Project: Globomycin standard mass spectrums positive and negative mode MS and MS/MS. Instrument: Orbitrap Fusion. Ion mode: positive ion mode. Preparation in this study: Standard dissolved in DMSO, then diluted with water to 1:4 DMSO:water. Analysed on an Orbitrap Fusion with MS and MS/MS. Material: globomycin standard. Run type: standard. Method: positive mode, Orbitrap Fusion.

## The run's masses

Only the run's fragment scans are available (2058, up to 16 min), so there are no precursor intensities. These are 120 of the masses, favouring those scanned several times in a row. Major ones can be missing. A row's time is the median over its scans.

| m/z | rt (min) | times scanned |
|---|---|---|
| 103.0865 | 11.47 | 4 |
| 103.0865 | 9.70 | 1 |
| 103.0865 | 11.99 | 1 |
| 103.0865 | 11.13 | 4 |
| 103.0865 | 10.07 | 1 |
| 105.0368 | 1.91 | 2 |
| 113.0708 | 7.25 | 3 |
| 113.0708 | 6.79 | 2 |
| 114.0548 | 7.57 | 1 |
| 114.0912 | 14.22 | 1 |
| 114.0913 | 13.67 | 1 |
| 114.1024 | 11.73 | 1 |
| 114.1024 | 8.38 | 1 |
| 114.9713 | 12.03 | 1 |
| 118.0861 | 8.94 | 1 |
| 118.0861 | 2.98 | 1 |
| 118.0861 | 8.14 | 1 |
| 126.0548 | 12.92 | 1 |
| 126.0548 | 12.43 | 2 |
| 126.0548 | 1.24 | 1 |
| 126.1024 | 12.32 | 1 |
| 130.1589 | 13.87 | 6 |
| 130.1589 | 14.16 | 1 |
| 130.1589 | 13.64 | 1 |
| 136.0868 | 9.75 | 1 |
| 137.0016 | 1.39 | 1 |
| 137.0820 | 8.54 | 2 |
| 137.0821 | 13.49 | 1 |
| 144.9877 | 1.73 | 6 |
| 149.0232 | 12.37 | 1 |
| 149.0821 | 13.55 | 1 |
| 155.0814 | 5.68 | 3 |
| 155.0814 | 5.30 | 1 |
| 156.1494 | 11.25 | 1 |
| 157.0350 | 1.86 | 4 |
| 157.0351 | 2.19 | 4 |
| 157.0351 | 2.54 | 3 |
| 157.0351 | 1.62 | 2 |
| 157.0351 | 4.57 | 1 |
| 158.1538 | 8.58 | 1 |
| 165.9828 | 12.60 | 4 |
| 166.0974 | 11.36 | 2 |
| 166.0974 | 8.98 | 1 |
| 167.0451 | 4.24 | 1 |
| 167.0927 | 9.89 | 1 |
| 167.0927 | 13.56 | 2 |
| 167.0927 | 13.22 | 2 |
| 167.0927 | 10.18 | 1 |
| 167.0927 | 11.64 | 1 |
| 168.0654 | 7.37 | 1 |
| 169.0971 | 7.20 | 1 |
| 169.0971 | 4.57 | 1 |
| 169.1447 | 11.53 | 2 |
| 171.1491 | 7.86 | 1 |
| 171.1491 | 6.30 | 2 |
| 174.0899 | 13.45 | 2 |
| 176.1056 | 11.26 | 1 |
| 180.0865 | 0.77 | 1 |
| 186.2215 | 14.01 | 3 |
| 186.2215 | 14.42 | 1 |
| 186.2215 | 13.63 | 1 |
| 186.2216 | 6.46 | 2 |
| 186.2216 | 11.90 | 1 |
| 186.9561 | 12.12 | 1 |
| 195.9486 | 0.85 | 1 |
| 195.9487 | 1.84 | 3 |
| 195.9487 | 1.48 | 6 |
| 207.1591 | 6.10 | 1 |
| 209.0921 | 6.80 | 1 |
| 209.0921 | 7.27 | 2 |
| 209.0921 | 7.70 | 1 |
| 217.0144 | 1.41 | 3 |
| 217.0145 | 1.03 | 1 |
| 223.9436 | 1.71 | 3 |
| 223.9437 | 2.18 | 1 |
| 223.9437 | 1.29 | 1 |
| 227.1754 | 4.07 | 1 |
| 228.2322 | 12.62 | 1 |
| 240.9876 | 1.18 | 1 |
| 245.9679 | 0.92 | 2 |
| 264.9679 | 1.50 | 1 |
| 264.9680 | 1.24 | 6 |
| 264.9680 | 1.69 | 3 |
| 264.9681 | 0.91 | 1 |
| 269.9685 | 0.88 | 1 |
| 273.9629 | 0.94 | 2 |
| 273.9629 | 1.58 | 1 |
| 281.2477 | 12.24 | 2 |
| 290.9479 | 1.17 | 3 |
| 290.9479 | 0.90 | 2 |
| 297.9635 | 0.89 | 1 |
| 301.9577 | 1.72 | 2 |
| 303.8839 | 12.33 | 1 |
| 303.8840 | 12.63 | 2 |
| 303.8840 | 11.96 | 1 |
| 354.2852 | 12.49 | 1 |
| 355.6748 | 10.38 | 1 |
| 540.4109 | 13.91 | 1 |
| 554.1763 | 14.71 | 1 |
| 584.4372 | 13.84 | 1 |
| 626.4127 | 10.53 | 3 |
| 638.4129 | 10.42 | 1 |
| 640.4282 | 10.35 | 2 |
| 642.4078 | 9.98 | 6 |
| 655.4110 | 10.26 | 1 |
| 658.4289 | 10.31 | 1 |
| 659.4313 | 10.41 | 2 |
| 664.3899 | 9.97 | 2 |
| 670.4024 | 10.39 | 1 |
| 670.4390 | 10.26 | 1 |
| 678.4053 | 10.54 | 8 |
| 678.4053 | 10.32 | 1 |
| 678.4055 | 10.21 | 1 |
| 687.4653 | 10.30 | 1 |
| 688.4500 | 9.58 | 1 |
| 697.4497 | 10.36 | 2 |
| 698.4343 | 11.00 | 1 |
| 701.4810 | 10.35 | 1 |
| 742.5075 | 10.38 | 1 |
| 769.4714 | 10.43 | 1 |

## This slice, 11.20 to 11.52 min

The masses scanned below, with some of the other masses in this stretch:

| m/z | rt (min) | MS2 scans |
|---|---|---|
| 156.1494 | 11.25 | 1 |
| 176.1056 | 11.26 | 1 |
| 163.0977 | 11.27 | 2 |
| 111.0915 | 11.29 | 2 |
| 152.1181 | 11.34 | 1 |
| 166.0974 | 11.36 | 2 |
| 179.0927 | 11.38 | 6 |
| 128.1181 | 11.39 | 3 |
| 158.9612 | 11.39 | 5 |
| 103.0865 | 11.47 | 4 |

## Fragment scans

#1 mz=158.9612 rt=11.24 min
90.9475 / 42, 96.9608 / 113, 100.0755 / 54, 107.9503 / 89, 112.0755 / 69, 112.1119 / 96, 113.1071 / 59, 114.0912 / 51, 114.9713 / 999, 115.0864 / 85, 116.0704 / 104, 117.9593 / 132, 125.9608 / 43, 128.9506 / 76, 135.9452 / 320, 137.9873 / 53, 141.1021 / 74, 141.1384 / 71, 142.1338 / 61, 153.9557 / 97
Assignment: Probably not a sample metabolite as such: iron adduct ion, FeC3H5NO3+. This scan alone may not settle the call.

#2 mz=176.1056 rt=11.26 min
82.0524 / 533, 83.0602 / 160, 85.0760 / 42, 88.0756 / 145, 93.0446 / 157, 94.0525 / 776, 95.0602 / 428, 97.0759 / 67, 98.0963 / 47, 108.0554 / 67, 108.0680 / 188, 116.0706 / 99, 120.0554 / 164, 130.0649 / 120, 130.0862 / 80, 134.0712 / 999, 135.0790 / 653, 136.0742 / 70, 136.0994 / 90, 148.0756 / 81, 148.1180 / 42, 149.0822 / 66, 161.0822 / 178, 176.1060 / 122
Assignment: By mass alone: 149.0822 C7H9N4+, 134.0712 C7H8N3+, 130.0649 C9H8N+, 120.0554 C6H6N3+, 108.0554 C5H6N3+, 88.0756 C4H10NO+.

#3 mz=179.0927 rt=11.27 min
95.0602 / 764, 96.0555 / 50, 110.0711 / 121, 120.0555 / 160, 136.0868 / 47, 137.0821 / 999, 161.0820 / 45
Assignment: Composition C8H11N4O+; not identified further.
Fragment ions:
- m/z 161.0820 C8H9N4+ (H2O lost)
- m/z 137.0821 C6H9N4+ (C2H2O lost)
- m/z 136.0868 C7H10N3+ (HNCO lost)
- m/z 120.0555 C6H6N3+ (C2H5NO lost)
- m/z 110.0711 C5H8N3+ (C3H3NO lost)
- m/z 96.0555 C4H6N3+ (C4H5NO lost)
- m/z 95.0602 C5H7N2+ (C3H4N2O lost)

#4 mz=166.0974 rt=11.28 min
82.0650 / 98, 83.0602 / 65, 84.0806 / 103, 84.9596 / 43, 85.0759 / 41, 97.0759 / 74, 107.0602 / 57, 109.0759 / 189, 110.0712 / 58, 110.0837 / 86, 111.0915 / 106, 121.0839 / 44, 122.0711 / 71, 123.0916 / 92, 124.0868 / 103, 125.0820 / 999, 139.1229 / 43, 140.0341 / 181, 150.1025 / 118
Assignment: Ion formula probably C8H12N3O+. The call may need more than this one scan. Much of the strong signal is not assigned to this ion.

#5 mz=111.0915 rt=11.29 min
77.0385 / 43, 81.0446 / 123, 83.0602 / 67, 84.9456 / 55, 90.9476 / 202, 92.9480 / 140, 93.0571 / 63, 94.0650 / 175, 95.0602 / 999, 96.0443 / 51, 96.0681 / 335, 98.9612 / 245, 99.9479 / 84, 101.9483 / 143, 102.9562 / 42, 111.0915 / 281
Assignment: Composition C6H11N2+; not identified further.
Fragment ions:
- m/z 111.0915 C6H11N2+ (precursor)
- m/z 95.0602 C5H7N2+ (CH4 lost)
- m/z 94.0650 C6H8N+ (NH3 lost)
- m/z 83.0602 C4H7N2+ (C2H4 lost)
- m/z 81.0446 C4H5N2+ (C2H6 lost)

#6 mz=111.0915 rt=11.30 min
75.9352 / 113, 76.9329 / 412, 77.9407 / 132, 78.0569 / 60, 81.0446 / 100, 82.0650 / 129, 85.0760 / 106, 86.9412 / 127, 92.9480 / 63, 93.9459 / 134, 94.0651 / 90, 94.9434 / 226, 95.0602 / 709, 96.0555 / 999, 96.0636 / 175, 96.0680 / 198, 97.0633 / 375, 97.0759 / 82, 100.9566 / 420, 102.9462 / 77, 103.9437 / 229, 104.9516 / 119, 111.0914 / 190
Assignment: Ion formula probably C6H11N2+. Much of the strong signal is not assigned to this ion.

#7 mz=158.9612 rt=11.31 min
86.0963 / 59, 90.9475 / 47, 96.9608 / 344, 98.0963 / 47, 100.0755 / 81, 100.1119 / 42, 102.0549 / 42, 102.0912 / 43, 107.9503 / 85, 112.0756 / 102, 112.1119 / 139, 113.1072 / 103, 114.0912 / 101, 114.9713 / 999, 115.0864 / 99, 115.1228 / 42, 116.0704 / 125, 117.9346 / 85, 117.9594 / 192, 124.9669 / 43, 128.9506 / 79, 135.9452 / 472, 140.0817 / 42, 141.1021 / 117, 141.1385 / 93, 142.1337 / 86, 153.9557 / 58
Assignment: Probably not a sample metabolite as such: iron adduct ion, FeC3H5NO3+. This scan alone may not settle the call.

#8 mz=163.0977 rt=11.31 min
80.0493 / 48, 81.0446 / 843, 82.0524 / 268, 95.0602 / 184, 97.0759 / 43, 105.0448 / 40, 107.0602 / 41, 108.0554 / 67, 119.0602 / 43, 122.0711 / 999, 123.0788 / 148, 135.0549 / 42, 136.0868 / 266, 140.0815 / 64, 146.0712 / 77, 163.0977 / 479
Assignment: Composition C8H11N4+; not identified further.
Fragment ions:
- m/z 163.0977 C8H11N4+ (precursor)
- m/z 146.0712 C8H8N3+ (NH3 lost)
- m/z 136.0868 C7H10N3+ (HCN lost)
- m/z 123.0788 C6H9N3+•
- m/z 122.0711 C6H8N3+ (C2H3N lost)
- m/z 119.0602 C7H7N2+ (CH4N2 lost)
- m/z 108.0554 C5H6N3+ (C3H5N lost)
- m/z 107.0602 C6H7N2+ (C2H4N2 lost)
- m/z 105.0448 C6H5N2+ (C2H6N2 lost)
- m/z 97.0759 C5H9N2+ (C3H2N2 lost)
- m/z 95.0602 C5H7N2+ (C3H4N2 lost)
- m/z 81.0446 C4H5N2+ (C4H6N2 lost)
- m/z 80.0493 C5H6N+ (C3H5N3 lost)

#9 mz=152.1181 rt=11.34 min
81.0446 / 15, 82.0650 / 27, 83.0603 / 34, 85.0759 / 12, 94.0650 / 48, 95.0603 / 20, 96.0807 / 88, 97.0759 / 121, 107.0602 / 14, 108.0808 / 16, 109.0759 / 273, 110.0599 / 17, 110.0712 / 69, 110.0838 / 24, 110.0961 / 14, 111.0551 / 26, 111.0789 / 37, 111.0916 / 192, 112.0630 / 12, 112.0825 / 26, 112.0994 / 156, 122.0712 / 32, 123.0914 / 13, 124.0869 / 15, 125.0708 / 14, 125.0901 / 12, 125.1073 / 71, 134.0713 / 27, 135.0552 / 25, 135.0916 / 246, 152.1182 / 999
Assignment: Composition C8H14N3+; not identified further.
Fragment ions:
- m/z 152.1182 C8H14N3+ (precursor)
- m/z 135.0916 C8H11N2+ (NH3 lost)
- m/z 125.1073 C7H13N2+ (HCN lost)
- m/z 124.0869 C6H10N3+ (C2H4 lost)
- m/z 123.0914 C7H11N2+ (CH3N lost)
- m/z 122.0712 C6H8N3+ (C2H6 lost)
- m/z 111.0916 C6H11N2+ (C2H3N lost)
- m/z 110.0961 C7H12N+ (CH2N2 lost)
- m/z 110.0712 C5H8N3+ (C3H6 lost)
- m/z 109.0759 C6H9N2+ (C2H5N lost)
- m/z 108.0808 C7H10N+ (CH4N2 lost)
- m/z 107.0602 C6H7N2+ (C2H7N lost)
- m/z 97.0759 C5H9N2+ (C3H5N lost)
- m/z 96.0807 C6H10N+ (C2H4N2 lost)
- m/z 95.0603 C5H7N2+ (C3H7N lost)
- m/z 94.0650 C6H8N+ (C2H6N2 lost)
- m/z 85.0759 C4H9N2+ (C4H5N lost)
- m/z 83.0603 C4H7N2+ (C4H7N lost)
- m/z 82.0650 C5H8N+ (C3H6N2 lost)
- m/z 81.0446 C4H5N2+ (C4H9N lost)

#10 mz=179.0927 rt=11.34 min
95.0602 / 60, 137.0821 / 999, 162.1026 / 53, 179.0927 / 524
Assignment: Composition C8H11N4O+; not identified further.
Fragment ions:
- m/z 179.0927 C8H11N4O+ (precursor)
- m/z 137.0821 C6H9N4+ (C2H2O lost)
- m/z 95.0602 C5H7N2+ (C3H4N2O lost)

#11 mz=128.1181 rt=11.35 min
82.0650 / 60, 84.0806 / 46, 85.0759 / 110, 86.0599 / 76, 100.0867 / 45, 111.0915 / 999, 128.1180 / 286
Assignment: C6H14N3+; most likely C6H13N3 as [M+H]+. No structure assigned.
Fragment ions:
- m/z 128.1180 C6H14N3+ (precursor)
- m/z 111.0915 C6H11N2+ (NH3 lost)
- m/z 100.0867 C4H10N3+ (C2H4 lost)
- m/z 85.0759 C4H9N2+ (C2H5N lost)
- m/z 84.0806 C5H10N+ (CH4N2 lost)
- m/z 82.0650 C5H8N+ (CH6N2 lost)

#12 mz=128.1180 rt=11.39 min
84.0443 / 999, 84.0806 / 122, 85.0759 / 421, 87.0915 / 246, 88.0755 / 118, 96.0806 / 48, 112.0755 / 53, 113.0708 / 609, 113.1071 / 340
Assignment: Ion formula probably C6H14N3+. Much of the strong signal is not assigned to this ion.

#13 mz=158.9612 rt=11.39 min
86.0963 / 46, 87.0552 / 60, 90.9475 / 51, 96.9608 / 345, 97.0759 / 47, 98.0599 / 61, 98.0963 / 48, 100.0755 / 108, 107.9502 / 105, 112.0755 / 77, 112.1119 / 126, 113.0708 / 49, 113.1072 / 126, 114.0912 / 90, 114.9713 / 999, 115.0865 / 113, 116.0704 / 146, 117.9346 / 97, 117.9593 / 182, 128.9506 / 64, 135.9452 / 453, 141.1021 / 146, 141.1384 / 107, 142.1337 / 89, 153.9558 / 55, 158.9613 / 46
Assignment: Probably not a sample metabolite as such: iron adduct ion, FeC3H5NO3+. This scan alone may not settle the call.

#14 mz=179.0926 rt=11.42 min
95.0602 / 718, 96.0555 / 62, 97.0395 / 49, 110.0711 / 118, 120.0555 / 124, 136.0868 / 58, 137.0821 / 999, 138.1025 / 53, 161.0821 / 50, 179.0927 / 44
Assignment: Composition C8H11N4O+; not identified further.
Fragment ions:
- m/z 179.0927 C8H11N4O+ (precursor)
- m/z 161.0821 C8H9N4+ (H2O lost)
- m/z 137.0821 C6H9N4+ (C2H2O lost)
- m/z 136.0868 C7H10N3+ (HNCO lost)
- m/z 120.0555 C6H6N3+ (C2H5NO lost)
- m/z 110.0711 C5H8N3+ (C3H3NO lost)
- m/z 97.0395 C4H5N2O+ (C4H6N2 lost)
- m/z 96.0555 C4H6N3+ (C4H5NO lost)
- m/z 95.0602 C5H7N2+ (C3H4N2O lost)

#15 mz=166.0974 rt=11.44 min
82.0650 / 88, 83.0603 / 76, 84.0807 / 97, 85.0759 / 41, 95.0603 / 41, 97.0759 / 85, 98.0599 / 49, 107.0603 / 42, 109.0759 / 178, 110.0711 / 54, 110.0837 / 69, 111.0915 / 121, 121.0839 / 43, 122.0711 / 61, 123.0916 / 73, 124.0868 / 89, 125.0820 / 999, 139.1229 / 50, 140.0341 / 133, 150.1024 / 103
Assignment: Ion formula probably C8H12N3O+. The call may need more than this one scan.

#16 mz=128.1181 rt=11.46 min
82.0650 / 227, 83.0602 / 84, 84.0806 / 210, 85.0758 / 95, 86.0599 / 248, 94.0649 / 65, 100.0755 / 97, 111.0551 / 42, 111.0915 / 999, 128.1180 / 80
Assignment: C6H14N3+; most likely C6H13N3 as [M+H]+. No structure assigned.
Fragment ions:
- m/z 128.1180 C6H14N3+ (precursor)
- m/z 111.0915 C6H11N2+ (NH3 lost)
- m/z 85.0758 C4H9N2+ (C2H5N lost)
- m/z 84.0806 C5H10N+ (CH4N2 lost)
- m/z 83.0602 C4H7N2+ (C2H7N lost)
- m/z 82.0650 C5H8N+ (CH6N2 lost)

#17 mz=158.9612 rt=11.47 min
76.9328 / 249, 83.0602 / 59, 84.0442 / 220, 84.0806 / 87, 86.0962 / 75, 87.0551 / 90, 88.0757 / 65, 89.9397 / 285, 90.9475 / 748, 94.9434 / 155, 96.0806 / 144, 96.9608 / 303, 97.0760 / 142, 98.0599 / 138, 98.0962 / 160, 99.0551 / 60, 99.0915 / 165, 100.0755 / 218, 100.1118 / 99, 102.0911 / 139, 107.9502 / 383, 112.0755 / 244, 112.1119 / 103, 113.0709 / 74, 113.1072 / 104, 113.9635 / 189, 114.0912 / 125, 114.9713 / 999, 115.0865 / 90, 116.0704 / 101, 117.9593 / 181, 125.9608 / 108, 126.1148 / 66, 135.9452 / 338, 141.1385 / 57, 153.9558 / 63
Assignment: Probably not a sample metabolite as such: iron adduct ion, FeC3H5NO3+.

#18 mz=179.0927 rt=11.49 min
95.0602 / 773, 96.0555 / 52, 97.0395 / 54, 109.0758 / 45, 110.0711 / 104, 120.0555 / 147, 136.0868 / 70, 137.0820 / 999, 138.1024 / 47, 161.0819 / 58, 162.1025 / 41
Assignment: Composition C8H11N4O+; not identified further.
Fragment ions:
- m/z 161.0819 C8H9N4+ (H2O lost)
- m/z 137.0820 C6H9N4+ (C2H2O lost)
- m/z 136.0868 C7H10N3+ (HNCO lost)
- m/z 120.0555 C6H6N3+ (C2H5NO lost)
- m/z 110.0711 C5H8N3+ (C3H3NO lost)
- m/z 109.0758 C6H9N2+ (C2H2N2O lost)
- m/z 97.0395 C4H5N2O+ (C4H6N2 lost)
- m/z 96.0555 C4H6N3+ (C4H5NO lost)
- m/z 95.0602 C5H7N2+ (C3H4N2O lost)

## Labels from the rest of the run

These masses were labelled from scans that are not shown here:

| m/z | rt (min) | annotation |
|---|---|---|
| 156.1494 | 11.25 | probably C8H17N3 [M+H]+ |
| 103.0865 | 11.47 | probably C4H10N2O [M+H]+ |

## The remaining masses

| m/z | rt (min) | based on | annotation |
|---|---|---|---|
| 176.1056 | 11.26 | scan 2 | unlabelled |
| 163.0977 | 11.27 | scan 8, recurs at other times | C8H11N4+ (perhaps background, or a peak's tail) |
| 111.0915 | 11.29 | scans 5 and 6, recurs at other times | C6H11N2+ (perhaps background, or a peak's tail) |
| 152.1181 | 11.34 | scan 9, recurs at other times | C8H14N3+ (perhaps background, or a peak's tail) |
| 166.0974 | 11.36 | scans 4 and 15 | tentatively C8H12N3O+ (the spectrum may be mixed) |
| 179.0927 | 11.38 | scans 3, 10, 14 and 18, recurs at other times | C8H11N4O+ (perhaps background, or a peak's tail) |
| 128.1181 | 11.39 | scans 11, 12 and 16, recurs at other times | probably C6H13N3 [M+H]+ (perhaps background, or a peak's tail) |
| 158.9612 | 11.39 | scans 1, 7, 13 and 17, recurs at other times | probably an iron adduct ion (perhaps background, or a peak's tail) |